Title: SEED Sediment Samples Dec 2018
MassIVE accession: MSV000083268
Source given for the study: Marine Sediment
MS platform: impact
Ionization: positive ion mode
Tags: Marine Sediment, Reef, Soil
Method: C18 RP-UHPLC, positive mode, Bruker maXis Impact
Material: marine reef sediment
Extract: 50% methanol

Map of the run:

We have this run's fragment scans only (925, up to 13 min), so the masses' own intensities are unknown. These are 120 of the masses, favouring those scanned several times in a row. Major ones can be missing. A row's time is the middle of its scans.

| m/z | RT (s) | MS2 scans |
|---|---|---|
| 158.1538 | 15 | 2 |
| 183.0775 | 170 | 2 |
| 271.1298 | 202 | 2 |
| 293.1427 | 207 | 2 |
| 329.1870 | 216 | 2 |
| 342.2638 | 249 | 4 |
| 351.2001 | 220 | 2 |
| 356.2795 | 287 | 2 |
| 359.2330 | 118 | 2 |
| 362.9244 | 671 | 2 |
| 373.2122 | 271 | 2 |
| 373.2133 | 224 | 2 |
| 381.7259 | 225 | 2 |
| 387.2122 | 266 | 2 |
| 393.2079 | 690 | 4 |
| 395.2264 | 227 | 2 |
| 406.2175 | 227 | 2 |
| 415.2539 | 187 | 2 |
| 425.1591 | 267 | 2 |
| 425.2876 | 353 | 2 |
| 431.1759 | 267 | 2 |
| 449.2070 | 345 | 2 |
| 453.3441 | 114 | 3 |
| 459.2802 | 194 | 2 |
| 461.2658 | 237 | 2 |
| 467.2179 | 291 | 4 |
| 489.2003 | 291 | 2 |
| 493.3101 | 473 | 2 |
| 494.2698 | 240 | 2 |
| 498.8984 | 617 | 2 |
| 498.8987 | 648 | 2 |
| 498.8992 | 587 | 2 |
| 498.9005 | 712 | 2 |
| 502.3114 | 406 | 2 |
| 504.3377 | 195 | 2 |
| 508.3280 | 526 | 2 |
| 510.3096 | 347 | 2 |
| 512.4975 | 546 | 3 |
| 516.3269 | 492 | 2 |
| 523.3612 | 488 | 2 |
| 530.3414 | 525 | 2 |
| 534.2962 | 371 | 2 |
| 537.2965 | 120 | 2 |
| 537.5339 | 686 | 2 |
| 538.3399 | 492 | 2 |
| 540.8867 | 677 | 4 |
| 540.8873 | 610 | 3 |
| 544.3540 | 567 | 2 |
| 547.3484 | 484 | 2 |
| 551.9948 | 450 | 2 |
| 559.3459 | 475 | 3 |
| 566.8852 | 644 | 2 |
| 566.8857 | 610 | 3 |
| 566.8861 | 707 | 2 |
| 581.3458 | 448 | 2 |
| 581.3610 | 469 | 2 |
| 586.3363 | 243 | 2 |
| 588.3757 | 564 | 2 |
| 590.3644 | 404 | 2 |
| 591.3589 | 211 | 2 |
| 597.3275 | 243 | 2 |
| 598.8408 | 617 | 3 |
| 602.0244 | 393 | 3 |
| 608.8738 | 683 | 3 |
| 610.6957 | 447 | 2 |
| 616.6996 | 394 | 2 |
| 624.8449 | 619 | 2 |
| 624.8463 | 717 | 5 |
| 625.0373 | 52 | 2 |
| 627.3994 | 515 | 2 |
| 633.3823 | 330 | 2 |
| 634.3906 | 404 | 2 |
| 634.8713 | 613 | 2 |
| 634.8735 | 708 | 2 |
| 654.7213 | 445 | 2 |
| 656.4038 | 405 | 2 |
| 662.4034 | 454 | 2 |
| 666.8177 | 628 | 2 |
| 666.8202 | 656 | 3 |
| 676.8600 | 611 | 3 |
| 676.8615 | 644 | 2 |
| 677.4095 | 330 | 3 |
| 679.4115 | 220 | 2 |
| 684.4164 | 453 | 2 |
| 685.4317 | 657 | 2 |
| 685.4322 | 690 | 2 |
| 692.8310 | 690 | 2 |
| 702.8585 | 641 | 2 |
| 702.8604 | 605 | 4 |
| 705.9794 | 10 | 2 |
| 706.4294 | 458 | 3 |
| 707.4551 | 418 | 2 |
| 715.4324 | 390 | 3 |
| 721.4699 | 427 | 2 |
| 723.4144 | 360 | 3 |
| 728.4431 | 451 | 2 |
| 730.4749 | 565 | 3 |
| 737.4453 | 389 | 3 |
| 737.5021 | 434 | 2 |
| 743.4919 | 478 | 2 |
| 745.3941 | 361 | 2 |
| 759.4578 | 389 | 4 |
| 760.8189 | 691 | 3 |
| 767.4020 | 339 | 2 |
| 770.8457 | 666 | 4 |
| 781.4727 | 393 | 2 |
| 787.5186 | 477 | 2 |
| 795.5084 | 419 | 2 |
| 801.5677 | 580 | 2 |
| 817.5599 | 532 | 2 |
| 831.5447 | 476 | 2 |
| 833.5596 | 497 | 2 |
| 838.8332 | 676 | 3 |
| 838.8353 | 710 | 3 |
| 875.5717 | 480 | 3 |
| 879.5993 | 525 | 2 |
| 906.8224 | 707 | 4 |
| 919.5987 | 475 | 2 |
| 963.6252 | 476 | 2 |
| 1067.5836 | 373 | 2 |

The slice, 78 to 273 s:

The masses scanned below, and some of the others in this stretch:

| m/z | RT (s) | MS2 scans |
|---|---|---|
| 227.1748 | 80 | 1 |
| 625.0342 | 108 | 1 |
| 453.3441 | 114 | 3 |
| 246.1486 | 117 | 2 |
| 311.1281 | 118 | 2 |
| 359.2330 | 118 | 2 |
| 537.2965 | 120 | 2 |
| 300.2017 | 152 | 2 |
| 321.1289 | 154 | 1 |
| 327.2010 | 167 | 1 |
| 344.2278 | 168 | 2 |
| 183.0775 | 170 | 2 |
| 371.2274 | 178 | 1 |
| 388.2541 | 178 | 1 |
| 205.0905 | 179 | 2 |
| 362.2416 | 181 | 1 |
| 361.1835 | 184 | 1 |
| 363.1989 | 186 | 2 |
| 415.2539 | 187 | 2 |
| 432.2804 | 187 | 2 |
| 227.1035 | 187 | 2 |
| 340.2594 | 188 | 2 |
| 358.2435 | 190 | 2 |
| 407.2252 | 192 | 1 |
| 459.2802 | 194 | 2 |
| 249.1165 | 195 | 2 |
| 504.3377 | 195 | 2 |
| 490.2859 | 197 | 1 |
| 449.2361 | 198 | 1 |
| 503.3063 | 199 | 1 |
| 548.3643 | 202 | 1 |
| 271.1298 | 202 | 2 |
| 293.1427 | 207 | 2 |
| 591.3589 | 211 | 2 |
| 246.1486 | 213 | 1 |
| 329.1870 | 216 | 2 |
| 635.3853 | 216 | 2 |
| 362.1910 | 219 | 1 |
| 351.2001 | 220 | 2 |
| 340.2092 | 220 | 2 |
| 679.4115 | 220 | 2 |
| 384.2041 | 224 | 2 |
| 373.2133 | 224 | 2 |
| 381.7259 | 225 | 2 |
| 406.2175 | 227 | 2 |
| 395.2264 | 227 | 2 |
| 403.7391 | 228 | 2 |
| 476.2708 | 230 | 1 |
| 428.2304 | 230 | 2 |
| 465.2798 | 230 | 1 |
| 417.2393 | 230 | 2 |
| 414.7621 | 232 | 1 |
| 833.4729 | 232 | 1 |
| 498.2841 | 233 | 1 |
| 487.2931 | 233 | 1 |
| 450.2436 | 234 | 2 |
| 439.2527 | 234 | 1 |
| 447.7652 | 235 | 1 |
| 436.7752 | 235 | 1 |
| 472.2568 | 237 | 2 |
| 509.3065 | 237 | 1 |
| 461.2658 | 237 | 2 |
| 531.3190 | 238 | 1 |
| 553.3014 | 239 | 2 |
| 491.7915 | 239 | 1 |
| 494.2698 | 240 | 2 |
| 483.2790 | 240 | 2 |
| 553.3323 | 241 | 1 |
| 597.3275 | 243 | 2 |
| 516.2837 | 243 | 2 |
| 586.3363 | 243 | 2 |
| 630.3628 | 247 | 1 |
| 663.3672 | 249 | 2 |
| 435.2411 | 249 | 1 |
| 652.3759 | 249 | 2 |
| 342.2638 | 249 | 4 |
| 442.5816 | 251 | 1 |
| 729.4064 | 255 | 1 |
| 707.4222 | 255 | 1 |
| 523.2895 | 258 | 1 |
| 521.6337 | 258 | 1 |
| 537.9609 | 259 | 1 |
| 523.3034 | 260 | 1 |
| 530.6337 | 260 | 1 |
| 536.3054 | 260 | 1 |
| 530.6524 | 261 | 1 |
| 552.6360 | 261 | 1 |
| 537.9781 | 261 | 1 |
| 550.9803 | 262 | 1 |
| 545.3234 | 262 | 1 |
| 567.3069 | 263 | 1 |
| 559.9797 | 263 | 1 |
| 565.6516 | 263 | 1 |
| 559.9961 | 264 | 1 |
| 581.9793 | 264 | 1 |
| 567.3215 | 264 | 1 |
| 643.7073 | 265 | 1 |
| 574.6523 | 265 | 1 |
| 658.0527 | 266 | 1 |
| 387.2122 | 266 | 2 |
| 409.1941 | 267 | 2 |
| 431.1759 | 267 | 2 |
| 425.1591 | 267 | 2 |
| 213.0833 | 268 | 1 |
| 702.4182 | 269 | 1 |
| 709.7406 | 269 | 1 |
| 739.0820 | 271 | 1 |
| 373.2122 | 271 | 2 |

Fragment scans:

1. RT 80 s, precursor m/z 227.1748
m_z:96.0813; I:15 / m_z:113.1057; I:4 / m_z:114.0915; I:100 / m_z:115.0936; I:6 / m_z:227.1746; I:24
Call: Ion formula C12H23N2O2+; adduct and structure open.
Assigned peaks: 227.1746 = C12H23N2O2+ precursor; 114.0915 = C6H12NO+; 96.0813 = C6H10N+

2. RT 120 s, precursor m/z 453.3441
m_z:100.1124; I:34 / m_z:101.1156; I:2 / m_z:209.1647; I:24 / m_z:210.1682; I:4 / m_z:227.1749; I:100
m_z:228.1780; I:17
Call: Ion formula C24H45N4O4+; adduct and structure open.
Assigned peaks: 227.1749 = C12H23N2O2+; 209.1647 = C12H21N2O+; 100.1124 = C6H14N+

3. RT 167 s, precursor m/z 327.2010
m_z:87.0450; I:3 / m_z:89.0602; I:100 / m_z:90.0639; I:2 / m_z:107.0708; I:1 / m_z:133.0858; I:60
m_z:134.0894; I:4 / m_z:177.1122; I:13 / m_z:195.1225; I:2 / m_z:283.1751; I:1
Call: C14H30O8, seen as [M+H]+; assigned to heptaethylene glycol, OCCOCCOCCOCCOCCOCCOCCO.
Ranked candidates for C14H30O8 [M+H]+: 0.99 heptaethylene glycol, OCCOCCOCCOCCOCCOCCOCCO; 0.01 something else
Assigned peaks: 177.1122 = C8H17O4+ (*CCOCCOCCOCCO); 133.0858 = C6H13O3+ (*CCOCCOCCO); 89.0602 = C4H9O2+ (*CCOCCO)

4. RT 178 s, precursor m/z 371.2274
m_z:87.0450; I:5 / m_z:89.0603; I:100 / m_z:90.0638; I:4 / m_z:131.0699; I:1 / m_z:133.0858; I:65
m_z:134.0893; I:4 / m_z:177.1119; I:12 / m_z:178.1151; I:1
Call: C16H34O9, seen as [M+H]+; assigned to Octaethylene glycol, OCCOCCOCCOCCOCCOCCOCCOCCO.
Ranked candidates for C16H34O9 [M+H]+: 0.92 Octaethylene glycol, OCCOCCOCCOCCOCCOCCOCCOCCO; 0.08 something else
Assigned peaks: 177.1119 = C8H17O4+ (*CCOCCOCCOCCO); 133.0858 = C6H13O3+ (*CCOCCOCCO); 89.0603 = C4H9O2+ (*CCOCCO)

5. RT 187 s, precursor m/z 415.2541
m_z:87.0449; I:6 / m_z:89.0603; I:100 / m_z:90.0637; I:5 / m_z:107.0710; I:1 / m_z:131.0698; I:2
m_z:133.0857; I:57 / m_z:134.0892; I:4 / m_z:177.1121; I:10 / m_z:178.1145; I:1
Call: C18H38O10, seen as [M+H]+; assigned to Nonaethylene glycol, OCCOCCOCCOCCOCCOCCOCCOCCOCCO.
Ranked candidates for C18H38O10 [M+H]+: 0.92 Nonaethylene glycol, OCCOCCOCCOCCOCCOCCOCCOCCOCCO; 0.08 something else
Assigned peaks: 177.1121 = C8H17O4+ (*CCOCCOCCOCCO); 133.0857 = C6H13O3+ (*CCOCCOCCO); 89.0603 = C4H9O2+ (*CCOCCO); 87.0449 = C4H7O2+

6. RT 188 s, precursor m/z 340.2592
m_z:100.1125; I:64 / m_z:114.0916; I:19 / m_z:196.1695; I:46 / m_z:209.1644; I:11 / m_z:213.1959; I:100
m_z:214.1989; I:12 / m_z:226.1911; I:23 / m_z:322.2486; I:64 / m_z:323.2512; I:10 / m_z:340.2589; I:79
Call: C18H34N3O3+; most likely C18H33N3O3 as [M+H]+. No structure assigned.
Ranked candidates for C18H33N3O3 [M+H]+: 0.17 O=C1CCCCCNC(=O)CCCCC(=O)NCCCCCCN1 (in silico); 0.12 O=C1CCCCCNC(=O)CCCCCNC(=O)CCCCCN1; 0.71 something else
Assigned peaks: 340.2589 = C18H34N3O3+ precursor; 322.2486 = C18H32N3O2+ (loss of H2O); 226.1911 = C12H24N3O+; 213.1959 = C12H25N2O+; 209.1644 = C12H21N2O+; 196.1695 = C12H22NO+; 114.0916 = C6H12NO+; 100.1125 = C6H14N+

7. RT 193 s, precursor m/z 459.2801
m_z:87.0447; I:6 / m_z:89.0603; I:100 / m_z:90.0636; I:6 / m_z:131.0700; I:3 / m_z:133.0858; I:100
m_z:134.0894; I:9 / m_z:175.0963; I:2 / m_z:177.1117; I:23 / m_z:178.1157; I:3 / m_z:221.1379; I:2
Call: C20H42O11, seen as [M+H]+; assigned to decaethylene glycol, OCCOCCOCCOCCOCCOCCOCCOCCOCCOCCO. Likely class: Organooxygen compounds.
Ranked candidates for C20H42O11 [M+H]+: 0.91 decaethylene glycol, OCCOCCOCCOCCOCCOCCOCCOCCOCCOCCO; 0.09 something else
Assigned peaks: 177.1117 = C8H17O4+ (*CCOCCOCCOCCO); 133.0858 = C6H13O3+ (*CCOCCOCCO); 89.0603 = C4H9O2+ (*CCOCCO); 87.0447 = C4H7O2+

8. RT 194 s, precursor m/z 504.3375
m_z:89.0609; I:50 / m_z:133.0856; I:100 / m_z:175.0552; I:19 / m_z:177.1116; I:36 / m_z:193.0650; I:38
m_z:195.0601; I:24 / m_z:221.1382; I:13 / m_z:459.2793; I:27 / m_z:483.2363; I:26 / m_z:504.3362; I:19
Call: C22H50NO11+; most likely C22H46O11 as [M+NH4]+. No structure assigned.
Ranked candidates for C22H46O11 [M+NH4]+: 0.43 CCOCCOCCOCCOCCOCCOCCOCCOCCOCCOCCO; 0.57 something else
Assigned peaks: 504.3362 = C22H50NO11+ precursor; 459.2793 = C20H43O11+ (loss of C2H7N); 221.1382 = C10H21O5+; 193.0650 = C14H9O+; 177.1116 = C8H17O4+; 133.0856 = C6H13O3+

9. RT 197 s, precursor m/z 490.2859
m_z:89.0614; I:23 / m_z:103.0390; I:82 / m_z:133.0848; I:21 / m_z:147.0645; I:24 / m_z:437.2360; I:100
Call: Ion formula C20H44NO12+; adduct and structure open.
Ranked candidates for C20H40O12 [M+NH4]+: 0.09 CC(=O)OC(O)COCCOCCOCCOCCOCCOCCOCCOCCO; 0.07 O=C(CO)OCCOCCOCCOCCOCCOCCOCCOCCOCCO (in silico); 0.84 something else
Assigned peaks: 437.2360 = C20H37O10+ (loss of 2 H2O + NH3); 147.0645 = C6H11O4+; 133.0848 = C6H13O3+; 103.0390 = C4H7O3+

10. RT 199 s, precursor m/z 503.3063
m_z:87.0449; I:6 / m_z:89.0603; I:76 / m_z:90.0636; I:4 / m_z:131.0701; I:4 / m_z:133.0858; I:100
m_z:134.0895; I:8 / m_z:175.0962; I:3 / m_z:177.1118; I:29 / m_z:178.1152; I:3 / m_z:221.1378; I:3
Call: Level 2: undecaethylene glycol | C22H46O12 | [M+H]+ | C(COCCOCCO)OCCOCCOCCOCCOCCOCCOCCOCCO.
Assigned peaks: 221.1378 = C10H21O5+ (*CCOCCOCCOCCOCCO); 177.1118 = C8H17O4+ (*CCOCCOCCOCCO); 175.0962 = C8H15O4+; 133.0858 = C6H13O3+ (*CCOCCOCCO); 131.0701 = C6H11O3+; 89.0603 = C4H9O2+ (*CCOCCO); 87.0449 = C4H7O2+

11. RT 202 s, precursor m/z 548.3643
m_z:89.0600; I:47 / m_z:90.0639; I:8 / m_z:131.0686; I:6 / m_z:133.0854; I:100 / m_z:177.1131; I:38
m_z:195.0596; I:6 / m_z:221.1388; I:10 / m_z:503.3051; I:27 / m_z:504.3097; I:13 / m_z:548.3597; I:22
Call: C24H54NO12+; most likely C24H50O12 as [M+NH4]+. No structure assigned. Likely class: Organooxygen compounds.
Ranked candidates for C24H50O12 [M+NH4]+: 0.13 CCOCCOCCOCCOCCOCCOCCOCCOCCOCCOCCOCCO (in silico); 0.87 something else
Assigned peaks: 548.3597 = C24H54NO12+ precursor; 503.3051 = C22H47O12+ (loss of C2H7N); 221.1388 = C10H21O5+; 133.0854 = C6H13O3+; 89.0600 = C4H9O2+

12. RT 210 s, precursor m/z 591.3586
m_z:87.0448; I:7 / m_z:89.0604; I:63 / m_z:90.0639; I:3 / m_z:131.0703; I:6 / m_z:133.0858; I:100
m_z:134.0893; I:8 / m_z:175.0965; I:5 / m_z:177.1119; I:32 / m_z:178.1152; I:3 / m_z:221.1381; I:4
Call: [M+H]+, C26H54O14, OCCOCCOCCOCCOCCOCCOCCOCCOCCOCCOCCOCCOCCO, HO-PEG13-OH [level 2].
Assigned peaks: 221.1381 = C10H21O5+ (*CCOCCOCCOCCOCCO); 177.1119 = C8H17O4+ (*CCOCCOCCOCCO); 175.0965 = C8H15O4+; 133.0858 = C6H13O3+ (*CCOCCOCCO); 131.0703 = C6H11O3+; 89.0604 = C4H9O2+ (*CCOCCO); 87.0448 = C4H7O2+

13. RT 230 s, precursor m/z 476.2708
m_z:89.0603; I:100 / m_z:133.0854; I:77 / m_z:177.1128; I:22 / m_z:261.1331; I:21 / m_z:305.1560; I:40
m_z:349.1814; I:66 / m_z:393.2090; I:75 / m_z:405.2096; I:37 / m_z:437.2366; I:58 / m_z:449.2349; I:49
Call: Low-mass fragments fit 133.0854 C6H13O3+. Possible markers: 133.0854 (polyethylene glycol unit).

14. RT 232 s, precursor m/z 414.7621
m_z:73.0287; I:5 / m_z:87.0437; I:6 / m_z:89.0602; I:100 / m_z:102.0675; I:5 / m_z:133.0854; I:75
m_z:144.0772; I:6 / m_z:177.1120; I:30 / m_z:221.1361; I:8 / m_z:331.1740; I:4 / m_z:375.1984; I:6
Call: Low-mass fragments fit 133.0854 C6H13O3+, 89.0602 C4H9O2+, 87.0437 C4H7O2+, 73.0287 C3H5O2+. Possible markers: 133.0854 (polyethylene glycol unit), 89.0602 (polyethylene glycol unit).

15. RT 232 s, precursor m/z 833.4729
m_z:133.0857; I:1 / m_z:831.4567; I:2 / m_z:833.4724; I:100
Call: Tentative composition C36H74NaO19+. This scan alone may not settle the call.

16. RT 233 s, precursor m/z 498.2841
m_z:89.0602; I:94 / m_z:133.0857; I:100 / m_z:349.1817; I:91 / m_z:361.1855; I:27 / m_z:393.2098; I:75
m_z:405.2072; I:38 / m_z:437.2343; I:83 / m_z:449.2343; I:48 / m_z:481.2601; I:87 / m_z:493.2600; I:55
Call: Low-mass fragments fit 133.0857 C6H13O3+, 89.0602 C4H9O2+. Possible markers: 133.0857 (polyethylene glycol unit), 89.0602 (polyethylene glycol unit).

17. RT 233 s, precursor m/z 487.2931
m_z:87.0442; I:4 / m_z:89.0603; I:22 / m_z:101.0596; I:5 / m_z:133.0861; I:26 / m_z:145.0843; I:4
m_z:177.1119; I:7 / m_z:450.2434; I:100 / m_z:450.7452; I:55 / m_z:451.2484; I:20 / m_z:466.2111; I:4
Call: Low-mass fragments fit 133.0861 C6H13O3+, 101.0596 C5H9O2+. Possible markers: 133.0861 (polyethylene glycol unit).

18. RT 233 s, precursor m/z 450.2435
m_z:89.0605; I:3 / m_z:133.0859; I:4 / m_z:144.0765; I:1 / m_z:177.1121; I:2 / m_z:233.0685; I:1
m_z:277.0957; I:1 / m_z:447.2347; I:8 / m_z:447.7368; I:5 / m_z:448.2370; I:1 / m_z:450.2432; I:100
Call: Low-mass fragments fit 144.0765 C5H10N3O2+, 133.0859 C6H13O3+. Possible markers: 133.0859 (polyethylene glycol unit).

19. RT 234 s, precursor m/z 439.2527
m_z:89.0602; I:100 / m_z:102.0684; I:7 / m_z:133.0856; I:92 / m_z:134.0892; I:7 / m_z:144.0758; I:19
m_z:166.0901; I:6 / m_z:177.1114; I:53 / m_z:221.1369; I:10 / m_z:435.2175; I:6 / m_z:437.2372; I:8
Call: Low-mass fragments fit 133.0856 C6H13O3+, 89.0602 C4H9O2+. Possible markers: 133.0856 (polyethylene glycol unit), 89.0602 (polyethylene glycol unit).

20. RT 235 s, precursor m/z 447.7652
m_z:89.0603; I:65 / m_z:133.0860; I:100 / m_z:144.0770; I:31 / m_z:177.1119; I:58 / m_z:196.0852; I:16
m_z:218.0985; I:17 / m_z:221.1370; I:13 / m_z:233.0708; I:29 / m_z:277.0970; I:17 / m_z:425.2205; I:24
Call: Low-mass fragments fit 144.0770 C5H10N3O2+, 133.0860 C6H13O3+. Possible markers: 133.0860 (polyethylene glycol unit).

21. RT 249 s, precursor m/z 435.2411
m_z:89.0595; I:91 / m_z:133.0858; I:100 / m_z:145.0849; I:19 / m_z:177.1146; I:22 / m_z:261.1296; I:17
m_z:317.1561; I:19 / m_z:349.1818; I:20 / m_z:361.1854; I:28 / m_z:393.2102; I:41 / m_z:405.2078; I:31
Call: Low-mass fragments fit 133.0858 C6H13O3+, 89.0595 C4H9O2+. Possible markers: 133.0858 (polyethylene glycol unit), 89.0595 (polyethylene glycol unit).

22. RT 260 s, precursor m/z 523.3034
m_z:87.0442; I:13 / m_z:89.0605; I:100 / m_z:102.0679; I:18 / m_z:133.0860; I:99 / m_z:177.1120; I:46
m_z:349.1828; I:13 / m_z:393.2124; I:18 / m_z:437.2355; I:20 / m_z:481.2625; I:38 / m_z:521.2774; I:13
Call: Low-mass fragments fit 133.0860 C6H13O3+, 87.0442 C4H7O2+. Possible markers: 133.0860 (polyethylene glycol unit).

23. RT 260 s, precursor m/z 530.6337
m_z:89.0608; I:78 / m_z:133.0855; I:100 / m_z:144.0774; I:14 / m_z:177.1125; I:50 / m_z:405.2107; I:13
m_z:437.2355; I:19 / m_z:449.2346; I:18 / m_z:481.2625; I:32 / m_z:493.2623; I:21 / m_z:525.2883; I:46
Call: Low-mass fragments fit 133.0855 C6H13O3+. Possible markers: 133.0855 (polyethylene glycol unit).

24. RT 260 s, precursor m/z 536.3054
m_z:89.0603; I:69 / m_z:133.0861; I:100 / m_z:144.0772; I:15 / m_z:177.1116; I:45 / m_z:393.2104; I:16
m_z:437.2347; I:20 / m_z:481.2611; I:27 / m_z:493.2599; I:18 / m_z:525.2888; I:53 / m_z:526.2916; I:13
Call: Tentative composition C23H47NNaO11+. Another ion of the same compound would help confirm this.
Assigned peaks: 493.2599 = C21H42NaO11+ (loss of C2H5N); 481.2611 = C20H42NaO11+ (loss of C3H5N); 437.2347 = C18H38NaO10+ (loss of C5H9NO); 177.1116 = C8H17O4+; 133.0861 = C6H13O3+; 89.0603 = C4H9O2+

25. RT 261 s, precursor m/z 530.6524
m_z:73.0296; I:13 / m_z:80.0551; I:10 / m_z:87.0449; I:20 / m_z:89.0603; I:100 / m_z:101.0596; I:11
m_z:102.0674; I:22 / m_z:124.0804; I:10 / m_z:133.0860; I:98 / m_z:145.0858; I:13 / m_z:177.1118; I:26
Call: Low-mass fragments fit 145.0858 C7H13O3+, 133.0860 C6H13O3+, 101.0596 C5H9O2+. Possible markers: 133.0860 (polyethylene glycol unit).

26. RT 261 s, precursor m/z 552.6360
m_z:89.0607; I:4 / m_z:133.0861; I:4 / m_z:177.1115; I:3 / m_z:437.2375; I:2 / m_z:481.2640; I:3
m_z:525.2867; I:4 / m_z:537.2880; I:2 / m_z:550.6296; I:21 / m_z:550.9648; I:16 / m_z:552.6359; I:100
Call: Low-mass fragments fit 133.0861 C6H13O3+. Possible markers: 133.0861 (polyethylene glycol unit).

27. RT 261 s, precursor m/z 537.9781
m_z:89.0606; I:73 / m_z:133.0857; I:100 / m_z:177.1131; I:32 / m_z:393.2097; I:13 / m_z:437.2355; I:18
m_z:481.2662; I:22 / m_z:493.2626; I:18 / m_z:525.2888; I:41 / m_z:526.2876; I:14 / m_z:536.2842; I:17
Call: Low-mass fragments fit 133.0857 C6H13O3+. Possible markers: 133.0857 (polyethylene glycol unit).

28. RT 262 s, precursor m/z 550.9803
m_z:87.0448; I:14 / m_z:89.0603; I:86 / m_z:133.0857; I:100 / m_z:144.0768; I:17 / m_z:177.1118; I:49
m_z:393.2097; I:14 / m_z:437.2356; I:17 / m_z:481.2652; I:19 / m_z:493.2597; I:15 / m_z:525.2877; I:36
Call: Low-mass fragments fit 144.0768 C5H10N3O2+, 133.0857 C6H13O3+. Possible markers: 133.0857 (polyethylene glycol unit).

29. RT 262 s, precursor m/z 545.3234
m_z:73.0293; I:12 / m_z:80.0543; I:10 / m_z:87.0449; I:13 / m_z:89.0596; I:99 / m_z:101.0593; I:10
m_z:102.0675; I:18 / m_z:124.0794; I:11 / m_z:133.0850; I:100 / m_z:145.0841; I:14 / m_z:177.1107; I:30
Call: Low-mass fragments fit 101.0593 C5H9O2+, 89.0596 C4H9O2+. Possible markers: 89.0596 (polyethylene glycol unit).

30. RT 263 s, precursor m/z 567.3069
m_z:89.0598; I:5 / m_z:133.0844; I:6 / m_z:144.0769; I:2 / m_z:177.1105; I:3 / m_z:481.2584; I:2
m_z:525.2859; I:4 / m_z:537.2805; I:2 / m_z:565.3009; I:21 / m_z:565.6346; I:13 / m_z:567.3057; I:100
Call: Low-mass fragments fit 144.0769 C5H10N3O2+, 89.0598 C4H9O2+. Possible markers: 89.0598 (polyethylene glycol unit).

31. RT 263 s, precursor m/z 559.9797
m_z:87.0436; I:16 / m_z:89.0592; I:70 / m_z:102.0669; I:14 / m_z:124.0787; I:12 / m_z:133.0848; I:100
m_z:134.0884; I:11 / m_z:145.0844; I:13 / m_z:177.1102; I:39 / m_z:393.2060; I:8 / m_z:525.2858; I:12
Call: Low-mass fragments fit 89.0592 C4H9O2+, 87.0436 C4H7O2+. Possible markers: 89.0592 (polyethylene glycol unit).

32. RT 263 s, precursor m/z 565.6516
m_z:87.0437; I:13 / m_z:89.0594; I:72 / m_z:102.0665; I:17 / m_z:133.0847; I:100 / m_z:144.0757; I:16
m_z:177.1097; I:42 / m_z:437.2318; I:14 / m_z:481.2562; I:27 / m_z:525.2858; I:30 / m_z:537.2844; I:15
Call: Low-mass fragments fit 89.0594 C4H9O2+, 87.0437 C4H7O2+. Possible markers: 89.0594 (polyethylene glycol unit).

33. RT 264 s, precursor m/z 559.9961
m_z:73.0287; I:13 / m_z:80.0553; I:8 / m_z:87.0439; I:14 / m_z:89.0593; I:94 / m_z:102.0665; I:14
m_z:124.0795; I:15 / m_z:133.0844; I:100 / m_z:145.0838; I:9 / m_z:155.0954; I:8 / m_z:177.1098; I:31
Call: Low-mass fragments fit 89.0593 C4H9O2+, 87.0439 C4H7O2+, 73.0287 C3H5O2+. Possible markers: 89.0593 (polyethylene glycol unit).

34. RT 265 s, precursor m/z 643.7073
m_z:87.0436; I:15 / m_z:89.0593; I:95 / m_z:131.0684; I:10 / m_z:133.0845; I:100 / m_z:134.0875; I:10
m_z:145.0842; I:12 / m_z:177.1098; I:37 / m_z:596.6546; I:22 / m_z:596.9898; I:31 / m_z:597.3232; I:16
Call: Low-mass fragments fit 89.0593 C4H9O2+, 87.0436 C4H7O2+. Possible markers: 89.0593 (polyethylene glycol unit).

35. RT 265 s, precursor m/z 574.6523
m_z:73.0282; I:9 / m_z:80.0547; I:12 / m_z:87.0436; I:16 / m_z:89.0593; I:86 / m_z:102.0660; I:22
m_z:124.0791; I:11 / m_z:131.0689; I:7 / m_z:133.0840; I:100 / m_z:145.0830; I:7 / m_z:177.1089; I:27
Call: Low-mass fragments fit 102.0660 C3H8N3O+, 89.0593 C4H9O2+, 87.0436 C4H7O2+, 73.0282 C3H5O2+. Possible markers: 89.0593 (polyethylene glycol unit).

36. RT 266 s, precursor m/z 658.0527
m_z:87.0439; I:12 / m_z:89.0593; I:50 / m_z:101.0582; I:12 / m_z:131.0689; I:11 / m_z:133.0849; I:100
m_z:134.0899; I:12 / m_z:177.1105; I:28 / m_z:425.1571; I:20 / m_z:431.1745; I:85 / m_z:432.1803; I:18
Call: Low-mass fragments fit 89.0593 C4H9O2+, 87.0439 C4H7O2+. Possible markers: 89.0593 (polyethylene glycol unit).

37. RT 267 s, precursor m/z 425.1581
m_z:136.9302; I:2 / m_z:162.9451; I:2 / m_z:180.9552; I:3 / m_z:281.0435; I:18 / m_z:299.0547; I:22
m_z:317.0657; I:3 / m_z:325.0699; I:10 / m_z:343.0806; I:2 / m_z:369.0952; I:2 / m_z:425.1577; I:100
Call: Ion formula C22H26NaO7+; adduct and structure open. This scan alone may not settle the call.

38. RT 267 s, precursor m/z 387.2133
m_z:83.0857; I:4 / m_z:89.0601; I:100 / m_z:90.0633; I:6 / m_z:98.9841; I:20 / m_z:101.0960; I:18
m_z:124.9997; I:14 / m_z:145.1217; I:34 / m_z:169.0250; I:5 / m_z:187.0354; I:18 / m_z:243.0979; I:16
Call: [M+H]+ of C16H35O8P, probably bis[2-(2-butoxyethoxy)ethyl] hydrogen phosphate, CCCCOCCOCCOP(=O)(O)OCCOCCOCCCC.
Ranked candidates for C16H35O8P [M+H]+: 0.70 bis[2-(2-butoxyethoxy)ethyl] hydrogen phosphate, CCCCOCCOCCOP(=O)(O)OCCOCCOCCCC; 0.30 something else
Assigned peaks: 243.0979 = C8H20O6P+ (*OP(=O)(O)OCCOCCOCCCC); 187.0354 = C4H12O6P+; 169.0250 = C4H10O5P+; 145.1217 = C8H17O2+ (*CCOCCOCCCC); 124.9997 = C2H6O4P+; 101.0960 = C6H13O+ (*CCOCCCC); 98.9841 = H4O4P+; 89.0601 = C4H9O2+

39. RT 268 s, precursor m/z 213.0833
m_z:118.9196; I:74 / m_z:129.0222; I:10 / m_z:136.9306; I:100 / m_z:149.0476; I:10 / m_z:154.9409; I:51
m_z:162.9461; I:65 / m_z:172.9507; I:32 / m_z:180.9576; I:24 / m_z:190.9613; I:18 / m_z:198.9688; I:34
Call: Likely inorganic or metal-containing ion.

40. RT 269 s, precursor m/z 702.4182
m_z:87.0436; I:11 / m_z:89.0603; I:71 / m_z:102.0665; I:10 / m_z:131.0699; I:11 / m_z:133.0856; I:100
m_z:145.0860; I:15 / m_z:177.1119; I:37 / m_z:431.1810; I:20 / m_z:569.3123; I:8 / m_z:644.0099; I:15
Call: Low-mass fragments fit 145.0860 C7H13O3+, 133.0856 C6H13O3+, 131.0699 C6H11O3+, 87.0436 C4H7O2+. Possible markers: 133.0856 (polyethylene glycol unit).

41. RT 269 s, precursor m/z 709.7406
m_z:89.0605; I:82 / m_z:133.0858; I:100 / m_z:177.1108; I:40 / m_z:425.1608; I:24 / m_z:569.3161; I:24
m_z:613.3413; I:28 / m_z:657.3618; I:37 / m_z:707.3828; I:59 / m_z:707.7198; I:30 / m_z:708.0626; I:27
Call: Low-mass fragments fit 133.0858 C6H13O3+. Possible markers: 133.0858 (polyethylene glycol unit).

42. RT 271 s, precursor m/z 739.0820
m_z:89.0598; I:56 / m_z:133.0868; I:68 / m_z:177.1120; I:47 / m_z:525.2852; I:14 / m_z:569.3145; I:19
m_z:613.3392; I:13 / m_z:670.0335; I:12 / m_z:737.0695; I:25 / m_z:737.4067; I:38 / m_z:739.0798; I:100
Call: Low-mass fragments fit 89.0598 C4H9O2+. Possible markers: 89.0598 (polyethylene glycol unit).

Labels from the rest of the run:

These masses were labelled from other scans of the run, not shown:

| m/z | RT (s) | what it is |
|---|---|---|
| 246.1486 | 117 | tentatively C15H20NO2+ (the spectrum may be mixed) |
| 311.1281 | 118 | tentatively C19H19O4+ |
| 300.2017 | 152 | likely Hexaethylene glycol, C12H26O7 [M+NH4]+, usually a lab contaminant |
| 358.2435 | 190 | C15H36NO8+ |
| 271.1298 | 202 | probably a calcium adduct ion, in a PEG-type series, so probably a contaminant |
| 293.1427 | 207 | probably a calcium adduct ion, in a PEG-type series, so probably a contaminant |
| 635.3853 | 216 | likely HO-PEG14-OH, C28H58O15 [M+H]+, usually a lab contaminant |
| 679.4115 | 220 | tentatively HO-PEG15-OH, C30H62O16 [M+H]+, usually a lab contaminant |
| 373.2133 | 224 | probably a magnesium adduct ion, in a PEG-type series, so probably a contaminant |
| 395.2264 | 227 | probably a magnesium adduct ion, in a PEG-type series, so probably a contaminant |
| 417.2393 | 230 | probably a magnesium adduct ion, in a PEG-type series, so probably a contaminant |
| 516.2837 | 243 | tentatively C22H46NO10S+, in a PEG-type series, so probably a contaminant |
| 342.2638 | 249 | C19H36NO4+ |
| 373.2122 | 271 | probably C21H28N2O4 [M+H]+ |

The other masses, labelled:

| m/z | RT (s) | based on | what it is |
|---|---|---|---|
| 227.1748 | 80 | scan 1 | C12H23N2O2+ |
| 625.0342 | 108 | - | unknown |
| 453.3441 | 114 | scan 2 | C24H45N4O4+ |
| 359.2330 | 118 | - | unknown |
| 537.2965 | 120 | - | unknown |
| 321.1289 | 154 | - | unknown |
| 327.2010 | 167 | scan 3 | heptaethylene glycol, C14H30O8 [M+H]+, usually a lab contaminant |
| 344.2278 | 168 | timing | probably [M+NH4]+ of the molecule that gives 327.2010 (heptaethylene glycol), usually a lab contaminant |
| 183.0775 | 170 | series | likely a PEG-type polymer or detergent, in a series with steps of C2H4O |
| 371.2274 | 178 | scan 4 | Octaethylene glycol, C16H34O9 [M+H]+, usually a lab contaminant |
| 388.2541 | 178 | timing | probably [M+NH4]+ of the molecule that gives 371.2274 (Octaethylene glycol), usually a lab contaminant |
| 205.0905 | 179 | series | likely a PEG-type polymer or detergent, in a series with steps of C2H4O |
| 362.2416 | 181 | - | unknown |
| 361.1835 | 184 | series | likely a PEG-type polymer or detergent, in a series with steps of C2H4O |
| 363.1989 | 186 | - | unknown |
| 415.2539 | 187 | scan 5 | Nonaethylene glycol, C18H38O10 [M+H]+, usually a lab contaminant |
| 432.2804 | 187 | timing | probably [M+NH4]+ of the molecule that gives 415.2539 (Nonaethylene glycol), usually a lab contaminant |
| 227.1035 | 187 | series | likely a PEG-type polymer or detergent, in a series with steps of C2H4O |
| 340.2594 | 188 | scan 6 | probably C18H33N3O3 [M+H]+ |
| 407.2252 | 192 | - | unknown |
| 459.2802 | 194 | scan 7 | decaethylene glycol, C20H42O11 [M+H]+, usually a lab contaminant |
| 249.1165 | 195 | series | likely a PEG-type polymer or detergent, in a series with steps of C2H4O |
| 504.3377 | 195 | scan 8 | probably C22H46O11 [M+NH4]+ |
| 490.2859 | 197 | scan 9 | C20H44NO12+ |
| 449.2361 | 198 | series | likely a PEG-type polymer or detergent, in a series with steps of C2H4O |
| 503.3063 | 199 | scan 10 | putatively undecaethylene glycol, C22H46O12 [M+H]+, usually a lab contaminant |
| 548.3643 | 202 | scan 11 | probably C24H50O12 [M+NH4]+ |
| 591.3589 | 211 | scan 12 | putatively HO-PEG13-OH, C26H54O14 [M+H]+, usually a lab contaminant |
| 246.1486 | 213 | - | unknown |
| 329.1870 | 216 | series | likely a PEG-type polymer or detergent, in a series with steps of C2H4O |
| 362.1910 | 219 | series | likely a PEG-type polymer or detergent, in a series with steps of C2H4O |
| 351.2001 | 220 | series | likely a PEG-type polymer or detergent, in a series with steps of C2H4O |
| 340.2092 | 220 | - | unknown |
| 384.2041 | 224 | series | likely a PEG-type polymer or detergent, in a series with steps of C2H4O |
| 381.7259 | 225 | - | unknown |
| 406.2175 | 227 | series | likely a PEG-type polymer or detergent, in a series with steps of C2H4O |
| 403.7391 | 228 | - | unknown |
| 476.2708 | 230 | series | likely a PEG-type polymer or detergent, in a series with steps of C2H4O |
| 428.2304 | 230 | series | likely a PEG-type polymer or detergent, in a series with steps of C2H4O |
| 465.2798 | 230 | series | likely a PEG-type polymer or detergent, in a series with steps of C2H4O |
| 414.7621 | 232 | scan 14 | unknown |
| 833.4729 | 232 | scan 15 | tentatively C36H74NaO19+ |
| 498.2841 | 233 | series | likely a PEG-type polymer or detergent, in a series with steps of C2H4O |
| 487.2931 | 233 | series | likely a PEG-type polymer or detergent, in a series with steps of C2H4O |
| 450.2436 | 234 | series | likely a PEG-type polymer or detergent, in a series with steps of C2H4O |
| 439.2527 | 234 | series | likely a PEG-type polymer or detergent, in a series with steps of C2H4O |
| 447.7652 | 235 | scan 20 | unknown |
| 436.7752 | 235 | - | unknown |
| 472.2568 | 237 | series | likely a PEG-type polymer or detergent, in a series with steps of C2H4O |
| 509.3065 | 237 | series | likely a PEG-type polymer or detergent, in a series with steps of C2H4O |
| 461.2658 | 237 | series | likely a PEG-type polymer or detergent, in a series with steps of C2H4O |
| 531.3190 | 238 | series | likely a PEG-type polymer or detergent, in a series with steps of C2H4O |
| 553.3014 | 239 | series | likely a PEG-type polymer or detergent, in a series with steps of C2H4O |
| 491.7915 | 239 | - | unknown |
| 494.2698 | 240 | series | likely a PEG-type polymer or detergent, in a series with steps of C2H4O |
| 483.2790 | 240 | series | likely a PEG-type polymer or detergent, in a series with steps of C2H4O |
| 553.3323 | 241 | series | likely a PEG-type polymer or detergent, in a series with steps of C2H4O |
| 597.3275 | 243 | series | likely a PEG-type polymer or detergent, in a series with steps of C2H4O |
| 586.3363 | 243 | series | likely a PEG-type polymer or detergent, in a series with steps of C2H4O |
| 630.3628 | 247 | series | likely a PEG-type polymer or detergent, in a series with steps of C2H4O |
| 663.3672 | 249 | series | likely a PEG-type polymer or detergent, in a series with steps of C2H4O |
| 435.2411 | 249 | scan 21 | unknown |
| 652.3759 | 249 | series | likely a PEG-type polymer or detergent, in a series with steps of C2H4O |
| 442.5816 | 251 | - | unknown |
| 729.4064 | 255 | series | likely a PEG-type polymer or detergent, in a series with steps of C2H4O |
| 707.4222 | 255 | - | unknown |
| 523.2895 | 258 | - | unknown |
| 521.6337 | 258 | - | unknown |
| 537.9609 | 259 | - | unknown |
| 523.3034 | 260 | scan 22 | unknown |
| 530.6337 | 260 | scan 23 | unknown |
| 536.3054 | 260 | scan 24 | tentatively C23H47NNaO11+ |
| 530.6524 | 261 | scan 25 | unknown |
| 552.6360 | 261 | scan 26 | unknown |
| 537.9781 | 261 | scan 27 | unknown |
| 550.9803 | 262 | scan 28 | unknown |
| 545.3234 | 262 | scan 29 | unknown |
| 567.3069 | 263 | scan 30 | unknown |
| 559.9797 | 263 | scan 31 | unknown |
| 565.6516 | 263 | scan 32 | unknown |
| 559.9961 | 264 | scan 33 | unknown |
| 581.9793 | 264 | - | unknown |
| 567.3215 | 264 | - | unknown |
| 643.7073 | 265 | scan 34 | unknown |
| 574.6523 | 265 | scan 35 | unknown |
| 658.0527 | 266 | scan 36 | unknown |
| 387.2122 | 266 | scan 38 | likely bis[2-(2-butoxyethoxy)ethyl] hydrogen phosphate, C16H35O8P [M+H]+, usually a lab contaminant |
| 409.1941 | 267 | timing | probably [M+Na]+ of the molecule that gives 387.2122 (C16H35O8P), usually a lab contaminant |
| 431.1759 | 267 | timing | probably [M+2Na-H]+ of the molecule that gives 387.2122 (C16H35O8P), usually a lab contaminant |
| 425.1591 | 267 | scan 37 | probably C22H26NaO7+ |
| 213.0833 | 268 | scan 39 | probably an inorganic or metal-containing ion |
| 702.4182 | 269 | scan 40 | unknown |
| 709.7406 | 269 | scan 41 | unknown |
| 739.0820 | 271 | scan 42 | unknown |

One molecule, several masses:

- At 167 s, 2 masses probably come from one molecule, heptaethylene glycol (C14H30O8), usually a lab contaminant: 327.2010 [M+H]+ and 344.2278 [M+NH4]+.
- At 178 s, 2 masses probably come from one molecule, Octaethylene glycol (C16H34O9), usually a lab contaminant: 371.2274 [M+H]+ and 388.2541 [M+NH4]+.
- At 187 s, 2 masses probably come from one molecule, Nonaethylene glycol (C18H38O10), usually a lab contaminant: 415.2539 [M+H]+ and 432.2804 [M+NH4]+.
- At 266 s, 3 masses probably come from one molecule, likely bis[2-(2-butoxyethoxy)ethyl] hydrogen phosphate (C16H35O8P), usually a lab contaminant: 387.2122 [M+H]+, 409.1941 [M+Na]+ and 431.1759 [M+2Na-H]+.